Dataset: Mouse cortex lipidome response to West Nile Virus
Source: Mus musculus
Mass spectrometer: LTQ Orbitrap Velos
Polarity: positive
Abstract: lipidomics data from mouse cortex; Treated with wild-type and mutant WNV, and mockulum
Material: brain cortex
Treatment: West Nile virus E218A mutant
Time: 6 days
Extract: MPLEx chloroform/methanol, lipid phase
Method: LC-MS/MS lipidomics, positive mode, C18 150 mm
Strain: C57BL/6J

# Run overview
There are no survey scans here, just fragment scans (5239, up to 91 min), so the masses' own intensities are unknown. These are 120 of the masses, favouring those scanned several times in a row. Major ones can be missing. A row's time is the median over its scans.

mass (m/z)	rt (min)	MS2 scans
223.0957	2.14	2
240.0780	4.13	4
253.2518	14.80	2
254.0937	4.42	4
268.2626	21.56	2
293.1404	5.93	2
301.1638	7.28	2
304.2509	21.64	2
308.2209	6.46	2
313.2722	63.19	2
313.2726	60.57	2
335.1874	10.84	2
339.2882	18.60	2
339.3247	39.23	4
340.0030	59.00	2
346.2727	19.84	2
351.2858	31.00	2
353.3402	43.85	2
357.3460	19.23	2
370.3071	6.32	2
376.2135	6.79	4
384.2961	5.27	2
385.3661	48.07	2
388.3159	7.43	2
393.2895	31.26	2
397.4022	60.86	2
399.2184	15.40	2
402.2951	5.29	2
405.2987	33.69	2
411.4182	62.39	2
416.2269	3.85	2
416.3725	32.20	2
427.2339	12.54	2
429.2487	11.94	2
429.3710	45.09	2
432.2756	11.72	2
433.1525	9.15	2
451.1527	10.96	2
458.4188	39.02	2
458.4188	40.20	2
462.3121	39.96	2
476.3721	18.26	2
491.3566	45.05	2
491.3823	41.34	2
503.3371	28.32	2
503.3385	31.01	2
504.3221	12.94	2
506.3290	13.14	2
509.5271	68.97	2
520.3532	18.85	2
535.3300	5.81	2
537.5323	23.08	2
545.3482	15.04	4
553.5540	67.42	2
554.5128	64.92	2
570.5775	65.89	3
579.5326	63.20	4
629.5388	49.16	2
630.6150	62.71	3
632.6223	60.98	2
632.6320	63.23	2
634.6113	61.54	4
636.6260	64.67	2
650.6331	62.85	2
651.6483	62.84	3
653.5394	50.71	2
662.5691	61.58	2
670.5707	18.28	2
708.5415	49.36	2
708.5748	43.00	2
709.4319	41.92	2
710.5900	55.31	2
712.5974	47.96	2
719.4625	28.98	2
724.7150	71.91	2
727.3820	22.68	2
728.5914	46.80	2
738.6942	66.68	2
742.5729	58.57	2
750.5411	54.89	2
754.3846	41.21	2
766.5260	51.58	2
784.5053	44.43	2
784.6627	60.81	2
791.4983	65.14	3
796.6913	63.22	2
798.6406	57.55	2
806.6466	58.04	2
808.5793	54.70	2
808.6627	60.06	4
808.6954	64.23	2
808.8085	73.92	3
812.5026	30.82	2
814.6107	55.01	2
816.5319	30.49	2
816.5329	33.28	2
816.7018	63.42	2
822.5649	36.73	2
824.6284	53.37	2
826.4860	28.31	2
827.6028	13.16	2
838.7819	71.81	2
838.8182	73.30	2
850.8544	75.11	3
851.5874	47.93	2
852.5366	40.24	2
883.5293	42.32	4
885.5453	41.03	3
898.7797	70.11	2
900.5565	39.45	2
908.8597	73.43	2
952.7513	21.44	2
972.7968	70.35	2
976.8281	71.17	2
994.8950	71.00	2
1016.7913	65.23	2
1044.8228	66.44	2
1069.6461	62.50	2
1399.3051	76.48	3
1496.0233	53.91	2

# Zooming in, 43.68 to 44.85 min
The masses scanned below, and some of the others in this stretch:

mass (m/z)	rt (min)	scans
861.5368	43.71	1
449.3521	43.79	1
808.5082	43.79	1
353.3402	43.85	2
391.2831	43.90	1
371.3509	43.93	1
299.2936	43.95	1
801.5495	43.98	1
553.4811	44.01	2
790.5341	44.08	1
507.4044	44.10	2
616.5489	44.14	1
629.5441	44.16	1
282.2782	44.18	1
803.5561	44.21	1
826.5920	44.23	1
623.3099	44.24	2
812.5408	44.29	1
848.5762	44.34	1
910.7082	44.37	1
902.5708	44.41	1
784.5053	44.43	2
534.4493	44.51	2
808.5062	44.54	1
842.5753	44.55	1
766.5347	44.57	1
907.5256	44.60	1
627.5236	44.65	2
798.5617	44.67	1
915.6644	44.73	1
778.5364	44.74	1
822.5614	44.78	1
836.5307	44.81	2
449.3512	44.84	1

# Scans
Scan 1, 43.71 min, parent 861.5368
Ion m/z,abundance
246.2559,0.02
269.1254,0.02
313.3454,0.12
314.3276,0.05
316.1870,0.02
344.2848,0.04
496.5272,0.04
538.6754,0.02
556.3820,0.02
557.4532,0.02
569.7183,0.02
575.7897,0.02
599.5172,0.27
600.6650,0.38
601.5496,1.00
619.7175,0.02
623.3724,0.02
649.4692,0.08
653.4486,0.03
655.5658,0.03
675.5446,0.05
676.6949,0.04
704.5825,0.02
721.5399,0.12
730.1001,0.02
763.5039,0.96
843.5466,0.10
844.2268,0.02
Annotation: Ion formula probably C45H80O13P+. What was isolated is the M+2 isotope of that ion.

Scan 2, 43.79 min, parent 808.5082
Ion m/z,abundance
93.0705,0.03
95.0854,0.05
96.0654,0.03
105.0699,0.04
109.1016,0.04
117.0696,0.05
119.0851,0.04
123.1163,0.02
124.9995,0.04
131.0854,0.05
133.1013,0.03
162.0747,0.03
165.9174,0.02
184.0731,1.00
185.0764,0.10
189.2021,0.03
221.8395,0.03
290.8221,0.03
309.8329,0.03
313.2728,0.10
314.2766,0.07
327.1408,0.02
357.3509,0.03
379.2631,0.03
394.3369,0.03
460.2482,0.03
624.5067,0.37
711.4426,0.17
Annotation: Likely formula C44H74NO10P ([M+H]+, ion C44H75NO10P+). Class: Glycerophospholipids.
Assigned peaks:
  95.0854: C7H11+
  105.0699: C8H9+
  117.0696: C9H9+
  119.0851: C9H11+
  124.9995: C2H6O4P+
  131.0854: C10H11+
  184.0731: C5H15NO4P+
  313.2728: C19H37O3+

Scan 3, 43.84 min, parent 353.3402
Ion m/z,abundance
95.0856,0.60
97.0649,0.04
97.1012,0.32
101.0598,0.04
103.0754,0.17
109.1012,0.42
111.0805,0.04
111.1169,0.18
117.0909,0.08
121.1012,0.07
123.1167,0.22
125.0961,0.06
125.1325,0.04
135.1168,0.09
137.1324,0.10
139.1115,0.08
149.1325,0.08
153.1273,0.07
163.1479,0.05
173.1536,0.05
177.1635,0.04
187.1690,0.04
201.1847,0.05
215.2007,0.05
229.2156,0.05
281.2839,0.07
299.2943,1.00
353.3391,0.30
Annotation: Ion formula probably C23H45O2+.
Assigned peaks:
  95.0856: C7H11+
  97.0649: C6H9O+
  97.1012: C7H13+
  101.0598: C5H9O2+
  103.0754: C5H11O2+
  109.1012: C8H13+
  111.0805: C7H11O+
  111.1169: C8H15+
  117.0909: C6H13O2+
  121.1012: C9H13+
  123.1167: C9H15+
  125.0961: C8H13O+
  125.1325: C9H17+
  135.1168: C10H15+
  137.1324: C10H17+
  139.1115: C9H15O+
  149.1325: C11H17+
  153.1273: C10H17O+
  163.1479: C12H19+
  173.1536: C10H21O2+ loss of C13H24
  187.1690: C11H23O2+ loss of C12H22
  201.1847: C12H25O2+ loss of C11H20
  215.2007: C13H27O2+ loss of C10H18
  229.2156: C14H29O2+ loss of C9H16
  281.2839: C19H37O+ loss of C4H8O
  299.2943: C19H39O2+ loss of C4H6
  353.3391: C23H45O2+ (precursor)

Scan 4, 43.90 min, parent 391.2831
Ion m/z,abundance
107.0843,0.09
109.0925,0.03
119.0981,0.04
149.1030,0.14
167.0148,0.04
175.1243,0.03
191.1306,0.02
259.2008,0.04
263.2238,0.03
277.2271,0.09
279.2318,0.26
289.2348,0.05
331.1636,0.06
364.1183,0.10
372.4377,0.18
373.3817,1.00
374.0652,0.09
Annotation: Ion formula probably C24H39O4+. This scan alone may not settle the call. Much of the strong signal is not assigned to this ion.

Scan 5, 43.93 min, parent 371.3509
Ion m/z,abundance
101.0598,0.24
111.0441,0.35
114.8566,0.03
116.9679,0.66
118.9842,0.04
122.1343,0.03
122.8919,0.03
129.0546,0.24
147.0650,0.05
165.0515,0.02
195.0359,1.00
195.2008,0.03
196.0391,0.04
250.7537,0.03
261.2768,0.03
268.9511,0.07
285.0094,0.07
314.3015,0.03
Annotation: Ion formula probably C23H47O3+. This ion alone may not settle the call. Much of the strong signal is not assigned to this ion.

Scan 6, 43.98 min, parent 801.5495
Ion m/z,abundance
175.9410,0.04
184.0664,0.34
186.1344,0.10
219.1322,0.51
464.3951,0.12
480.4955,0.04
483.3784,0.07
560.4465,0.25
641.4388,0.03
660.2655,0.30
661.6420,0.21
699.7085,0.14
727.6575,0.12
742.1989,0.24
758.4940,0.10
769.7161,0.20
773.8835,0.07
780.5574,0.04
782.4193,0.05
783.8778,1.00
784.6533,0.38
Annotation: Ion formula probably C48H73N4O6+. This ion alone may not settle the call. Much of the strong signal is not assigned to this ion.

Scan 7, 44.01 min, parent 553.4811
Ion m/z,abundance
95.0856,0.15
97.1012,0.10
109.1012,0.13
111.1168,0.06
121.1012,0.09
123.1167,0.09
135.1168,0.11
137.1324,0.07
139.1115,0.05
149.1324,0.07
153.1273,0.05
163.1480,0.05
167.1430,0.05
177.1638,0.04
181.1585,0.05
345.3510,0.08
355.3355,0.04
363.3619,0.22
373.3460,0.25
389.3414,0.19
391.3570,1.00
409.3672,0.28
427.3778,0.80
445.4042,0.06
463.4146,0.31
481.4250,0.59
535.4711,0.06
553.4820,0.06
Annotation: Ion formula probably C34H65O5+.
Assigned peaks:
  95.0856: C7H11+
  97.1012: C7H13+
  109.1012: C8H13+
  111.1168: C8H15+
  121.1012: C9H13+
  123.1167: C9H15+
  135.1168: C10H15+
  137.1324: C10H17+
  139.1115: C9H15O+
  149.1324: C11H17+
  153.1273: C10H17O+
  163.1480: C12H19+
  167.1430: C11H19O+
  177.1638: C13H21+
  181.1585: C12H21O+
  345.3510: C25H45+
  363.3619: C25H47O+ loss of C9H18O4
  391.3570: C26H47O2+ loss of C8H18O3
  409.3672: C26H49O3+ loss of C8H16O2
  427.3778: C26H51O4+ loss of C8H14O
  463.4146: C30H55O3+ loss of C4H10O2
  481.4250: C30H57O4+ loss of C4H8O
  535.4711: C34H63O4+ loss of H2O
  553.4820: C34H65O5+ (precursor)

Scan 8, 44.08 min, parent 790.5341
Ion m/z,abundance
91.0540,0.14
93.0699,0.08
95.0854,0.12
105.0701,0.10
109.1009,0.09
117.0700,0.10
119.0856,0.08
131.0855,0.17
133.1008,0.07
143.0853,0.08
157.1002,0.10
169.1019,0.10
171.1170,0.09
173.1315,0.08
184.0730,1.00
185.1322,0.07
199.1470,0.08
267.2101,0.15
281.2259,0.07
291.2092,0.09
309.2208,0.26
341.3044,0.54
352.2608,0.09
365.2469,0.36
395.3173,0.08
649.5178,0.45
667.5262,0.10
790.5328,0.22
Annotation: Ion formula probably C45H77NO8P+.
Assigned peaks:
  91.0540: C7H7+
  93.0699: C7H9+
  95.0854: C7H11+
  105.0701: C8H9+
  109.1009: C8H13+
  117.0700: C9H9+
  119.0856: C9H11+
  131.0855: C10H11+
  133.1008: C10H13+
  143.0853: C11H11+
  157.1002: C12H13+
  169.1019: C13H13+
  171.1170: C13H15+
  173.1315: C13H17+
  184.0730: C5H15NO4P+
  185.1322: C14H17+
  267.2101: C20H27+
  281.2259: C21H29+
  291.2092: C15H32O3P+
  309.2208: C22H29O+
  341.3044: C21H41O3+
  352.2608: C17H39NO4P+
  365.2469: C25H33O2+
  395.3173: C24H43O4+
  649.5178: C43H69O4+ loss of C2H8NO4P
  667.5262: C43H71O5+ loss of C2H6NO3P
  790.5328: C45H77NO8P+ (precursor)

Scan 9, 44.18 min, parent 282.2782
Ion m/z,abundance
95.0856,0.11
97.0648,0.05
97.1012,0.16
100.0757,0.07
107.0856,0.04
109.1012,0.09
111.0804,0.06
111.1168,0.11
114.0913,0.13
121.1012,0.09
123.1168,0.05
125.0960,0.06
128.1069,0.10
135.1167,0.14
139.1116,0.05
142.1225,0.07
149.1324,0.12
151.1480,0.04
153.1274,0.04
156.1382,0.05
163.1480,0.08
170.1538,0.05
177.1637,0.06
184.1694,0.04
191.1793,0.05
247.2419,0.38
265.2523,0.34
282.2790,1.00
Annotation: A weak lead: FA 18:1 amide, C18H35NO, [M+H]+.
Assigned peaks:
  95.0856: C7H11+ loss of C11H25NO
  97.0648: C6H9O+ loss of C12H27N
  97.1012: C7H13+ loss of C11H23NO
  100.0757: C5H10NO+ loss of C13H26
  107.0856: C8H11+
  109.1012: C8H13+ loss of C10H23NO
  111.0804: C7H11O+ loss of C11H25N
  111.1168: C8H15+ loss of C10H21NO
  114.0913: C6H12NO+ loss of C12H24
  121.1012: C9H13+
  123.1168: C9H15+ loss of C9H21NO
  125.0960: C8H13O+ loss of C10H23N
  128.1069: C7H14NO+ loss of C11H22
  135.1167: C10H15+
  139.1116: C9H15O+ loss of C9H21N
  142.1225: C8H16NO+ loss of C10H20
  149.1324: C11H17+
  151.1480: C11H19+ loss of C7H17NO
  153.1274: C10H17O+ loss of C8H19N
  156.1382: C9H18NO+ loss of C9H18
  170.1538: C10H20NO+ loss of C8H16
  184.1694: C11H22NO+ loss of C7H14
  247.2419: C18H31+ loss of H2O + NH3
  265.2523: C18H33O+ loss of NH3
  282.2790: C18H36NO+ (precursor)

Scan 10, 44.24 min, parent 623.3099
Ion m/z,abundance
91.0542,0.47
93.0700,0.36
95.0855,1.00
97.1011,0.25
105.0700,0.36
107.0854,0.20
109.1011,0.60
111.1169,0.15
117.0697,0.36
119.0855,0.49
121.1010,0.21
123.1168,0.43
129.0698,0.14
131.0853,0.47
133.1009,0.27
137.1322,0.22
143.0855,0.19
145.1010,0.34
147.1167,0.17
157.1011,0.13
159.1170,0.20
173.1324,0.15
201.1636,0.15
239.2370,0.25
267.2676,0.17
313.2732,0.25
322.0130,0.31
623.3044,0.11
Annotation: Small ions: 173.1324 C13H17+, 159.1170 C12H15+, 157.1011 C12H13+, 147.1167 C11H15+, 145.1010 C11H13+, 143.0855 C11H11+, 137.1322 C10H17+, 133.1009 C10H13+, 131.0853 C10H11+, 129.0698 C10H9+, 123.1168 C9H15+, 121.1010 C9H13+, 119.0855 C9H11+, 117.0697 C9H9+, 111.1169 C8H15+, 109.1011 C8H13+, 107.0854 C8H11+, 105.0700 C8H9+, 97.1011 C7H13+, 95.0855 C7H11+, 93.0700 C7H9+, 91.0542 C7H7+. Formula candidates: C25H51O17+, score 0.49. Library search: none.

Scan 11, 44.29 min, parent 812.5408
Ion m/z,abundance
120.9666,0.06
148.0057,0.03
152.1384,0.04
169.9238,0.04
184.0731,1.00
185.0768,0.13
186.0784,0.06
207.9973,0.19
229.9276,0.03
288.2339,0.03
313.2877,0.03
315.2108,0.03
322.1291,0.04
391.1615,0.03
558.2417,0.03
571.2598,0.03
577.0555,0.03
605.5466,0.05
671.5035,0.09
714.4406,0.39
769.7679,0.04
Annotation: Ion formula probably C44H79NO10P+. This scan alone may not settle the call.
Assigned peaks:
  184.0731: C5H15NO4P+
  322.1291: C16H20NO6+

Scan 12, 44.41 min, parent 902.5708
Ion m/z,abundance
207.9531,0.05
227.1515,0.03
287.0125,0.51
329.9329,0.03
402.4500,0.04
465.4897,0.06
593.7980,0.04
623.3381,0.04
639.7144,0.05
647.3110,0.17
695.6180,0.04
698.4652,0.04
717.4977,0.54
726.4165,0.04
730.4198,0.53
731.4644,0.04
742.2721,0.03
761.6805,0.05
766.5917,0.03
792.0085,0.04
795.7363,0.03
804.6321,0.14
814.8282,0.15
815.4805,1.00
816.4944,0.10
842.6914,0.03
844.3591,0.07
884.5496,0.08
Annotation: Ion formula probably C47H85NO13P+. This ion alone may not settle the call. Much of the strong signal is not assigned to this ion.

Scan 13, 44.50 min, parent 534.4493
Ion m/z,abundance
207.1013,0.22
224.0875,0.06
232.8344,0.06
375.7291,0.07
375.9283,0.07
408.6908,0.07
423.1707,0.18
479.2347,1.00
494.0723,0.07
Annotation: Ion formula probably C33H60NO4+. This scan alone may not settle the call. Much of the strong signal is not assigned to this ion.

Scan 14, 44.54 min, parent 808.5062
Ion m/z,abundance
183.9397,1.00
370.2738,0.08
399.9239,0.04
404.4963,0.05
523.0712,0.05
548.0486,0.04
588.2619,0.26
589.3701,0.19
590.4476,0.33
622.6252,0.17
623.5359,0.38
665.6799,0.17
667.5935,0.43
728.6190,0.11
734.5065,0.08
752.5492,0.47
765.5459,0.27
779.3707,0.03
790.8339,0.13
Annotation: Ion formula probably C44H75NO10P+. This scan alone may not settle the call.

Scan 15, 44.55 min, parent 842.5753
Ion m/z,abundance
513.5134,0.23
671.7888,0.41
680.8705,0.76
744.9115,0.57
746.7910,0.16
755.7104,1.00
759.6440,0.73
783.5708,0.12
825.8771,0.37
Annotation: Ion formula probably C50H76N5O6+. This ion alone may not settle the call. Much of the strong signal is not assigned to this ion.

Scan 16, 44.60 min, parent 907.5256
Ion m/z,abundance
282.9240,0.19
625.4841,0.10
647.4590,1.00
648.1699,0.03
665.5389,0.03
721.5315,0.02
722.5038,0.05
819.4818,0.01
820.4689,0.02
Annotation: Likely formula C47H81O13P ([M+Na]+, ion C47H81NaO13P+). Class: Glycerophospholipids. This scan alone may not settle the call.
Assigned peaks:
  625.4841: C40H65O5+

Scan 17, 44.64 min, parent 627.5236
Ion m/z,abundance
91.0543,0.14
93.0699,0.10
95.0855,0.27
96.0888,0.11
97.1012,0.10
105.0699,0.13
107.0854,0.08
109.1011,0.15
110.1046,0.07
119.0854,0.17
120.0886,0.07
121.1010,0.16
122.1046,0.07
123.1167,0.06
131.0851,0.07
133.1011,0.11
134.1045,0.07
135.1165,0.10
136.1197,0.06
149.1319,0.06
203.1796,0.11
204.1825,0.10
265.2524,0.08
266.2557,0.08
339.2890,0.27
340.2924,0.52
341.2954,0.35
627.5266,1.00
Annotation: Small ions: 149.1319 C11H17+, 135.1165 C10H15+, 133.1011 C10H13+, 131.0851 C10H11+, 123.1167 C9H15+, 121.1010 C9H13+, 119.0854 C9H11+, 109.1011 C8H13+, 107.0854 C8H11+, 105.0699 C8H9+, 97.1012 C7H13+, 95.0855 C7H11+, 93.0699 C7H9+, 91.0543 C7H7+. Formula: undetermined. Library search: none.

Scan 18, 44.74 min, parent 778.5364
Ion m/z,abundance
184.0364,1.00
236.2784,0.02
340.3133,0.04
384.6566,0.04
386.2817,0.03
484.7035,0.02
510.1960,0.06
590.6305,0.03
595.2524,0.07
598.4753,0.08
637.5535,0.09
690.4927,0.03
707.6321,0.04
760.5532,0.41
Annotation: Probably PC 36:6, C44H76NO8P, as [M+H]+.
Assigned peaks:
  184.0364: C4H11NO5P+
  637.5535: C43H73O3+ loss of CH4NO5P

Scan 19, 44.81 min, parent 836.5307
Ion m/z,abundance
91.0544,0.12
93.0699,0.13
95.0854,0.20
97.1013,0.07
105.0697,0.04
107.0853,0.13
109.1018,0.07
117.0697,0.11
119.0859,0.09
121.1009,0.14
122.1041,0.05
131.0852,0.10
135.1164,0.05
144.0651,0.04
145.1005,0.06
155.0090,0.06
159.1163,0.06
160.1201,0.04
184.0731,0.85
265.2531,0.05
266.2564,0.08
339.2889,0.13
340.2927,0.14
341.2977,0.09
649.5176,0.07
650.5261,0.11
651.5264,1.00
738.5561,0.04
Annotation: Small ions: 159.1163 C12H15+, 145.1005 C11H13+, 131.0852 C10H11+, 121.1009 C9H13+, 119.0859 C9H11+, 117.0697 C9H9+, 109.1018 C8H13+, 107.0853 C8H11+, 97.1013 C7H13+, 95.0854 C7H11+, 93.0699 C7H9+, 91.0544 C7H7+. Formula: undetermined. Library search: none.

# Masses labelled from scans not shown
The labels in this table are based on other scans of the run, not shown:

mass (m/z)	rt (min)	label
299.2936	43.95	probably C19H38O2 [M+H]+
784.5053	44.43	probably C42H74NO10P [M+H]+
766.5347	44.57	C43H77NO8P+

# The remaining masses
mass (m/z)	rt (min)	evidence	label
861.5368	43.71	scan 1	perhaps an isotope peak of C45H80O13P+
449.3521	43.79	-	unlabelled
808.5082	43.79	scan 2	probably C44H74NO10P [M+H]+
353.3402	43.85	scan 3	tentatively C23H45O2+
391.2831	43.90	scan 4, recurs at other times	tentatively C24H39O4+ (the spectrum may be mixed) (perhaps background, or a peak's tail)
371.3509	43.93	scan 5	tentatively C23H47O3+ (the spectrum may be mixed)
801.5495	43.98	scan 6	tentatively C48H73N4O6+ (the spectrum may be mixed)
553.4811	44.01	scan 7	tentatively C34H65O5+
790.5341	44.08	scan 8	tentatively C45H77NO8P+
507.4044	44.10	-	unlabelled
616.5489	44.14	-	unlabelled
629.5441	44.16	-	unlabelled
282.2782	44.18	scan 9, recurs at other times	tentatively FA 18:1 amide, C18H35NO [M+H]+, usually a lab contaminant (perhaps background, or a peak's tail)
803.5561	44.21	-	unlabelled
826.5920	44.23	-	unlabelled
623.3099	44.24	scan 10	unlabelled
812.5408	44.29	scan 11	tentatively C44H79NO10P+
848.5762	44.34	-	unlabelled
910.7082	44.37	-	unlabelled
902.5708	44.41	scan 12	tentatively C47H85NO13P+ (the spectrum may be mixed)
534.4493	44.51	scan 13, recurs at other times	tentatively C33H60NO4+ (the spectrum may be mixed) (perhaps background, or a peak's tail)
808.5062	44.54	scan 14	tentatively C44H75NO10P+
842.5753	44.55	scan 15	tentatively C50H76N5O6+ (the spectrum may be mixed)
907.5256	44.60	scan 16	probably C47H81O13P [M+Na]+
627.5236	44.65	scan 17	unlabelled
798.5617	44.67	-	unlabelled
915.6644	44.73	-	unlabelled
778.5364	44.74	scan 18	likely PC 36:6, C44H76NO8P [M+H]+
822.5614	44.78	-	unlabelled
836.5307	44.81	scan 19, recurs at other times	unlabelled (perhaps background, or a peak's tail)
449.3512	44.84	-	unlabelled